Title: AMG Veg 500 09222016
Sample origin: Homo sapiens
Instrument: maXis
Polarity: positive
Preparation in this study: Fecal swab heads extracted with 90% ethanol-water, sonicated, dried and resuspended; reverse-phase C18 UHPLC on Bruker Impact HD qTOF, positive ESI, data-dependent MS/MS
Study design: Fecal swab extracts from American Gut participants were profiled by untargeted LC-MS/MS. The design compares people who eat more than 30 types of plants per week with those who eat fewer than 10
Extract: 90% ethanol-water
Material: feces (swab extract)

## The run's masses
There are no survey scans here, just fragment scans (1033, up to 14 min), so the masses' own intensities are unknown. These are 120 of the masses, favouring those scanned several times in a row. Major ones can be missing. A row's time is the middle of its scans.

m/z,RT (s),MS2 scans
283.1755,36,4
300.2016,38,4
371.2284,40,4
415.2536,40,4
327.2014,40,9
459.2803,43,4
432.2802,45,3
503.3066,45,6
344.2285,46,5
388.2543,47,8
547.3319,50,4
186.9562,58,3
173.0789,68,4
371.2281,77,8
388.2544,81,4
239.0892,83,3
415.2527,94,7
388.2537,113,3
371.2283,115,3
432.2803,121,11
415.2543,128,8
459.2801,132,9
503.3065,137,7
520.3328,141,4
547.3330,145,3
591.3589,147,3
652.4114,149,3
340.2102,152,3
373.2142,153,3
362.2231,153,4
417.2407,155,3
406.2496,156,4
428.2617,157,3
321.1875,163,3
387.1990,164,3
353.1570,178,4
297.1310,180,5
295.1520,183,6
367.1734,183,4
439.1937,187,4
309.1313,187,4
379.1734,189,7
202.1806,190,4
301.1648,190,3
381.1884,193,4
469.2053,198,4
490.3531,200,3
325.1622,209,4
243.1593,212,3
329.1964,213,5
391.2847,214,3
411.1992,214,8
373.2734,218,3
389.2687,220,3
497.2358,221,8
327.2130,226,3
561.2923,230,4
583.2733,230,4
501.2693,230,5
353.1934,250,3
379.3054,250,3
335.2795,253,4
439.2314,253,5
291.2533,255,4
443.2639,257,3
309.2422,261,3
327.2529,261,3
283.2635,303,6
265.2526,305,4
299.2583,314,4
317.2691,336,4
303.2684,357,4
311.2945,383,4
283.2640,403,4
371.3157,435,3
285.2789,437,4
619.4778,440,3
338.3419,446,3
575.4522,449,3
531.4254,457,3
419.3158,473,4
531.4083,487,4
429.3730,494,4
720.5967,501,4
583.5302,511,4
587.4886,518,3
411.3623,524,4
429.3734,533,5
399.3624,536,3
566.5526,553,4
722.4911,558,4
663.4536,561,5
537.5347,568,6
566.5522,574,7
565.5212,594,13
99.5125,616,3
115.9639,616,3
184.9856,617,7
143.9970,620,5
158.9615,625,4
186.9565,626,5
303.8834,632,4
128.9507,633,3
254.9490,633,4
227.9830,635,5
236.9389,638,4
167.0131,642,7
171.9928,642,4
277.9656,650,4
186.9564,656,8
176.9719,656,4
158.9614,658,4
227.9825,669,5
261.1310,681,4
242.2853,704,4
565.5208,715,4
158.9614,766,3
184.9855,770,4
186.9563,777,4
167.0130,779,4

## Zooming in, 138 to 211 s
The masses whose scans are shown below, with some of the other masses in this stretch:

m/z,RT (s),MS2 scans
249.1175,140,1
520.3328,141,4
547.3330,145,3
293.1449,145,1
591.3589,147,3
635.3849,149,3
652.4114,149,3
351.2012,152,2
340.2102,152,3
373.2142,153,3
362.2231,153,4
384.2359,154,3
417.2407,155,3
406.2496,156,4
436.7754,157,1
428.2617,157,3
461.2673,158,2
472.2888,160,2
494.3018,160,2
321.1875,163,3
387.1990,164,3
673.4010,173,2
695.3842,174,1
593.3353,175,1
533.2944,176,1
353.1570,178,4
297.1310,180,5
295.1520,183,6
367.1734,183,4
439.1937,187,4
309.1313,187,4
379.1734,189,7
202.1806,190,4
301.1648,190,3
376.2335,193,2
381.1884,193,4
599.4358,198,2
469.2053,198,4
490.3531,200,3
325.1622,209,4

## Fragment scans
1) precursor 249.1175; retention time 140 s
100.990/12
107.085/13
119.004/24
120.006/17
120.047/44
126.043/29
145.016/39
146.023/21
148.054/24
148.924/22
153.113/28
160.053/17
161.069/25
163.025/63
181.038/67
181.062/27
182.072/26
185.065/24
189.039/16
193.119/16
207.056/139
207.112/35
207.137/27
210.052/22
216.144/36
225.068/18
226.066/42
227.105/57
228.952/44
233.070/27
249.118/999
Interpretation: No confident match or formula.

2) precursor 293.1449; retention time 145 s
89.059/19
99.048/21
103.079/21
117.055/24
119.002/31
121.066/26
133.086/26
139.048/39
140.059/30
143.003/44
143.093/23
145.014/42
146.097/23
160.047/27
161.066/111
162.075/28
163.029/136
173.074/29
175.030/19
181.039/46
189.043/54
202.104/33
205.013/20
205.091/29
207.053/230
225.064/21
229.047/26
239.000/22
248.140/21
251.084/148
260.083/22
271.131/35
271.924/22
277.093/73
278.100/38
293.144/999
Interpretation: Small ions: 146.097 C10H12N+, 89.059 C4H9O2+.

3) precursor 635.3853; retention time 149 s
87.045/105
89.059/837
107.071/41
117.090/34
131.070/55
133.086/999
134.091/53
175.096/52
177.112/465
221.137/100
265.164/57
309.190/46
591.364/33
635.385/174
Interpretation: Fragments: 265.164 C12H25O6+, 177.112 C8H17O4+, 133.086 C6H13O3+, 131.070 C6H11O3+, 89.059 C4H9O2+, 87.045 C4H7O2+. Likely HO-PEG14-OH, OCCOCCOCCOCCOCCOCCOCCOCCOCCOCCOCCOCCOCCOCCO (C28H58O15, [M+H]+). (p = 0.81). Likely class: Organooxygen compounds.
Structure candidates for C28H58O15 [M+H]+, most likely first:
  HO-PEG14-OH, OCCOCCOCCOCCOCCOCCOCCOCCOCCOCCOCCOCCOCCOCCO: 0.81
  something else: 0.19

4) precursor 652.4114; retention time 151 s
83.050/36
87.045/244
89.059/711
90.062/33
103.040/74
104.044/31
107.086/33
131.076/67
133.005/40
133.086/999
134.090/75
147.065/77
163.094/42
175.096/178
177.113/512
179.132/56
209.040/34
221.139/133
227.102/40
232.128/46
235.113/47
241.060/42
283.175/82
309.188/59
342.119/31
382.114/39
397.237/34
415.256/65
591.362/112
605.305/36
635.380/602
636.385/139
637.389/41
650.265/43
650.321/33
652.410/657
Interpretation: Elutes with scan 3, and the two masses fit one molecule, C28H58O15, as [M+H]+ there and [M+NH4]+ here. That would make the ion C28H62NO15+.

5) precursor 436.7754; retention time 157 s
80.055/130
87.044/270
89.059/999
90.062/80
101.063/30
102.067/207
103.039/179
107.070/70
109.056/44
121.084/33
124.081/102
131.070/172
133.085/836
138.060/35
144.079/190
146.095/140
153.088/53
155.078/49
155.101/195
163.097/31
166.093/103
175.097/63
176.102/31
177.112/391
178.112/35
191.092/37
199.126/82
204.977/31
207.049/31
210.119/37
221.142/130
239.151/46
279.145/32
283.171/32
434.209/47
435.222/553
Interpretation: Small ions: 107.070 C4H11O3+, 103.039 C4H7O3+, 89.059 C4H9O2+, 87.044 C4H7O2+.

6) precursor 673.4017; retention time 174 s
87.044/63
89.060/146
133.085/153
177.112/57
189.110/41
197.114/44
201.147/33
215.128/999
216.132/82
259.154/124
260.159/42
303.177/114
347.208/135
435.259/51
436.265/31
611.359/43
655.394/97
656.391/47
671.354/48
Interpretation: Fragment formulas: 259.154 C13H23O5+, 215.128 C11H19O4+, 177.112 C8H17O4+, 133.085 C6H13O3+, 89.060 C4H9O2+, 87.044 C4H7O2+. Likely formula C31H60O15 ([M+H]+, ion C31H61O15+). (p = 0.95).
Structure candidates for C31H60O15 [M+H]+, most likely first:
  O=C(O)CCCCCCCC(=O)OCCOCCOCCOCCOCCOCCOCCOCCOCCOCCOCCO (in silico): 0.22
  something else: 0.78

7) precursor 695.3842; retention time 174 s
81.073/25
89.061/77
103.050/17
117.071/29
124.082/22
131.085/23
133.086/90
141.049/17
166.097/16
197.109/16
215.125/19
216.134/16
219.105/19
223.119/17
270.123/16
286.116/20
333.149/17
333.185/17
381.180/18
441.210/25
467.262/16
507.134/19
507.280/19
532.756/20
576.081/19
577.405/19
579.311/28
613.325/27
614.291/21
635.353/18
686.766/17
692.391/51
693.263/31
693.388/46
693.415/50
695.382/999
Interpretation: Comes out with scan 6, and the two masses fit one molecule, C31H60O15, as [M+H]+ there and [M+Na]+ here. The ion is then C31H60NaO15+.

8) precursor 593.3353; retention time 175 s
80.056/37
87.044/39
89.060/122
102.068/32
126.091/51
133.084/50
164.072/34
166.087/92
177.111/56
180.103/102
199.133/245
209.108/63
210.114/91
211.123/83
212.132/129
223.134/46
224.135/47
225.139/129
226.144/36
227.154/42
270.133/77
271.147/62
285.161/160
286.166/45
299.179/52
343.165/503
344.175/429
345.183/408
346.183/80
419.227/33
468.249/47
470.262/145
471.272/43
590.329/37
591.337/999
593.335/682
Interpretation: Small ions: 126.091 C7H12NO+, 89.060 C4H9O2+.

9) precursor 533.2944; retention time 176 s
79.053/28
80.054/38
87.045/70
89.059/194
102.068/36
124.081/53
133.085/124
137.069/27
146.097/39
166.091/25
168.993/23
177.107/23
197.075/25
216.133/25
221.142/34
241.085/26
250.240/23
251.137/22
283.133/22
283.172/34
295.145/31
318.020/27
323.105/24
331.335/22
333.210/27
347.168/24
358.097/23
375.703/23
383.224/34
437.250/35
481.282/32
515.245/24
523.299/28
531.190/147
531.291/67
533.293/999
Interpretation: Ion formula probably C26H45O11+. A better scan would help confirm this.

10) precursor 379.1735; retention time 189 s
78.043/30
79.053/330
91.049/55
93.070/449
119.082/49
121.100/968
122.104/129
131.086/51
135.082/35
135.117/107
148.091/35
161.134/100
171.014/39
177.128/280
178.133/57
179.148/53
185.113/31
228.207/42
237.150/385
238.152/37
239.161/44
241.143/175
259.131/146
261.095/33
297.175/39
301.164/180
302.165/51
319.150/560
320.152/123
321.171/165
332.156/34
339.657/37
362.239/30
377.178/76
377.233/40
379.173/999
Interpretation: Fragment formulas: 319.150 C16H24NaO5+, 121.100 C9H13+, 93.070 C7H9+. Likely formula C18H28O7 ([M+Na]+, ion C18H28NaO7+). (p = 0.97) Likely class: Carboxylic acids and derivatives.

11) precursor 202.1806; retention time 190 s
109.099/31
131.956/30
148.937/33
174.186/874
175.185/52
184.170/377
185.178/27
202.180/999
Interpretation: Likely formula C11H23NO2 ([M+H]+, ion C11H24NO2+). (p = 0.97).
Structure candidates for C11H23NO2 [M+H]+, most likely first:
  CCCCCCCCN(C=O)CCO (in silico): 0.18
  something else: 0.82

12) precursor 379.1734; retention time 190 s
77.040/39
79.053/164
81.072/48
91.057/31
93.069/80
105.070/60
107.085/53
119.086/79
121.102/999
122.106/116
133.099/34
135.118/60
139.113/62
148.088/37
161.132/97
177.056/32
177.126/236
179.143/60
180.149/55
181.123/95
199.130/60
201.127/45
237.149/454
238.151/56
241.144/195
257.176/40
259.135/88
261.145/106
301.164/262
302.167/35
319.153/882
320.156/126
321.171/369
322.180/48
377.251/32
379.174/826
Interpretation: Assigned product ions: 301.164 C15H25O6+, 241.144 C13H21O4+, 237.149 C14H21O3+, 177.126 C12H17O+, 121.102 C9H13+, 79.053 C6H7+. Likely formula C18H28O7 ([M+Na]+, ion C18H28NaO7+). (p = 0.97) Likely class: Carboxylic acids and derivatives.

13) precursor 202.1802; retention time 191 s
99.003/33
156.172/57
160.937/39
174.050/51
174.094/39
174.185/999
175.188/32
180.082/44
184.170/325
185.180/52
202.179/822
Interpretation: Assigned ions: 184.170 C11H22NO+, 174.185 C10H24NO+. Likely formula C11H23NO2 ([M+H]+, ion C11H24NO2+). (p = 0.96).
Structure candidates for C11H23NO2 [M+H]+, most likely first:
  CCCCCCCCN(C=O)CCO (in silico): 0.18
  something else: 0.82

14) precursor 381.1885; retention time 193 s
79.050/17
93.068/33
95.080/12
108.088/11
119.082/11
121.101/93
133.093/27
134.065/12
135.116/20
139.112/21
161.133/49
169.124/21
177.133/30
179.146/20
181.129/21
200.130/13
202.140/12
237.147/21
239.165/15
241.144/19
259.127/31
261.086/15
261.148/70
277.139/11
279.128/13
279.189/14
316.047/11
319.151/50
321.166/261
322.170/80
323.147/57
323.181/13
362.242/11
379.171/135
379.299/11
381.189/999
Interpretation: Peaks explained: 321.166 C16H26NaO5+, 261.148 C16H21O3+, 121.101 C9H13+. Likely formula C18H30O7 ([M+Na]+, ion C18H30NaO7+). (p = 0.95).
Structure candidates for C18H30O7 [M+Na]+, most likely first:
  2-[6-(2,4-diacetyloxybutyl)-3-methyloxan-2-yl]ethyl acetate, CC(=O)OCCC(CC1CCC(C)C(CCOC(C)=O)O1)OC(C)=O: 0.15
  something else: 0.85

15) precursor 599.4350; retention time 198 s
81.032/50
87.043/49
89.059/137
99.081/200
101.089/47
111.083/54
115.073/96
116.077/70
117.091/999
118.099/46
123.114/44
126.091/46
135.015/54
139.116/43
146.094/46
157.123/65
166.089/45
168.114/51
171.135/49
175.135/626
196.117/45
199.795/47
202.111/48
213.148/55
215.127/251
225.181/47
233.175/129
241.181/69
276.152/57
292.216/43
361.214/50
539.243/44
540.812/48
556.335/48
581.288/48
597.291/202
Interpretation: Fragment formulas: 215.127 C11H19O4+, 117.091 C6H13O2+. Likely PPG (10), CC(O)COC(C)COC(C)COC(C)COC(C)COC(C)COC(C)COC(C)COC(C)COC(C)CO (C30H62O11, [M+H]+). (p = 0.79). Likely class: Organooxygen compounds.
Structure candidates for C30H62O11 [M+H]+, most likely first:
  PPG (10), CC(O)COC(C)COC(C)COC(C)COC(C)COC(C)COC(C)COC(C)COC(C)COC(C)CO: 0.79
  CC(O)COC(C)COC(C)COC(C)COC(C)COCC(C)OCC(C)OCC(C)OCC(C)OCC(C)O: 0.05
  something else: 0.16

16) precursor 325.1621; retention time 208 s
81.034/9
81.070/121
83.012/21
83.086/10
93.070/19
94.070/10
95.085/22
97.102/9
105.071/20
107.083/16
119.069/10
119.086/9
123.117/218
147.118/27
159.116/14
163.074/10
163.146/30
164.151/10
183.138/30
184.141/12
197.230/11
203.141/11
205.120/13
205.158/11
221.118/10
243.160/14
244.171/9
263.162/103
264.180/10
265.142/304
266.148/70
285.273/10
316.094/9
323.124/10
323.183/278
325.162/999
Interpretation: Peaks explained: 265.142 C13H22NaO4+, 123.117 C9H15+. Likely formula C15H26O6 ([M+Na]+, ion C15H26NaO6+). (p = 0.96).
Structure candidates for C15H26O6 [M+Na]+, most likely first:
  2,2-bis(acetyloxymethyl)heptyl acetate, CCCCCC(COC(C)=O)(COC(C)=O)COC(C)=O: 0.08
  (3,6-diacetyloxy-2,4-dimethylheptyl) acetate, CC(=O)OCC(C)C(OC(C)=O)C(C)CC(C)OC(C)=O: 0.08
  something else: 0.84

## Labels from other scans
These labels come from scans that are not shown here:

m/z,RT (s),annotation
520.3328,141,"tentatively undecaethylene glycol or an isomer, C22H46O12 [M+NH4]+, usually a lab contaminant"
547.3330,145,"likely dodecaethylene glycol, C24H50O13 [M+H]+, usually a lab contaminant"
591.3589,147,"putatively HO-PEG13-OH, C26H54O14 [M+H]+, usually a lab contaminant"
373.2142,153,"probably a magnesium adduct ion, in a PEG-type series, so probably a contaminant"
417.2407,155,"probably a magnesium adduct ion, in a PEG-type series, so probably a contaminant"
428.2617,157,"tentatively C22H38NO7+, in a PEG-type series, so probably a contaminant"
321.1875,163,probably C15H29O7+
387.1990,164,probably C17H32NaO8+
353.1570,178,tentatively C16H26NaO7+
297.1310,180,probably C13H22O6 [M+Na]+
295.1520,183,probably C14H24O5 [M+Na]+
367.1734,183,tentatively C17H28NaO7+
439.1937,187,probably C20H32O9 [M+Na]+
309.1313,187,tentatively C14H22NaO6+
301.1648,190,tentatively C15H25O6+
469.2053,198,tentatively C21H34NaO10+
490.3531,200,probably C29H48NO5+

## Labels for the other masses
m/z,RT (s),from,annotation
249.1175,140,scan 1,unknown
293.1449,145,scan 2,unknown
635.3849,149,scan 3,"likely HO-PEG14-OH, C28H58O15 [M+H]+, usually a lab contaminant"
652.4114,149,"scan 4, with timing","probably [M+NH4]+ of the molecule that gives 635.3849 (likely HO-PEG14-OH), usually a lab contaminant"
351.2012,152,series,"likely an ethoxylated polymer, in a series 44.026 Da apart in neutral mass"
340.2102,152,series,"likely an ethoxylated polymer, in a series 44.026 Da apart in neutral mass"
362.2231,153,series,"likely an ethoxylated polymer, in a series 44.026 Da apart in neutral mass"
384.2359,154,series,"likely an ethoxylated polymer, in a series 44.026 Da apart in neutral mass"
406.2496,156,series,"likely an ethoxylated polymer, in a series 44.026 Da apart in neutral mass"
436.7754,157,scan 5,unknown
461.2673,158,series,"likely an ethoxylated polymer, in a series 44.026 Da apart in neutral mass"
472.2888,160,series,"likely an ethoxylated polymer, in a series 44.026 Da apart in neutral mass"
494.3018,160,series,"likely an ethoxylated polymer, in a series 44.026 Da apart in neutral mass"
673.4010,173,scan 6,probably C31H60O15 [M+H]+
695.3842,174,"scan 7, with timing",probably [M+Na]+ of the molecule that gives 673.4010 (C31H60O15)
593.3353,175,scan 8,unknown
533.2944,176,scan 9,tentatively C26H45O11+
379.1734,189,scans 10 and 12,probably C18H28O7 [M+Na]+
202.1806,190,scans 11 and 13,probably C11H23NO2 [M+H]+
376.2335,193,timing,probably [M+NH4]+ of the molecule that gives 381.1884 (C18H30O7)
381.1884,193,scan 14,probably C18H30O7 [M+Na]+
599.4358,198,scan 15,"likely PPG (10), C30H62O11 [M+H]+, usually a lab contaminant"
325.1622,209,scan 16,probably C15H26O6 [M+Na]+

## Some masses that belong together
- At 149 s, 2 masses probably come from one molecule, likely HO-PEG14-OH (C28H58O15), usually a lab contaminant: 635.3849 [M+H]+ and 652.4114 [M+NH4]+.
- At 173 s, 2 masses probably come from one molecule, C31H60O15: 673.4010 [M+H]+ and 695.3842 [M+Na]+.
- At 193 s, 2 masses probably come from one molecule, C18H30O7: 381.1884 [M+Na]+ and 376.2335 [M+NH4]+.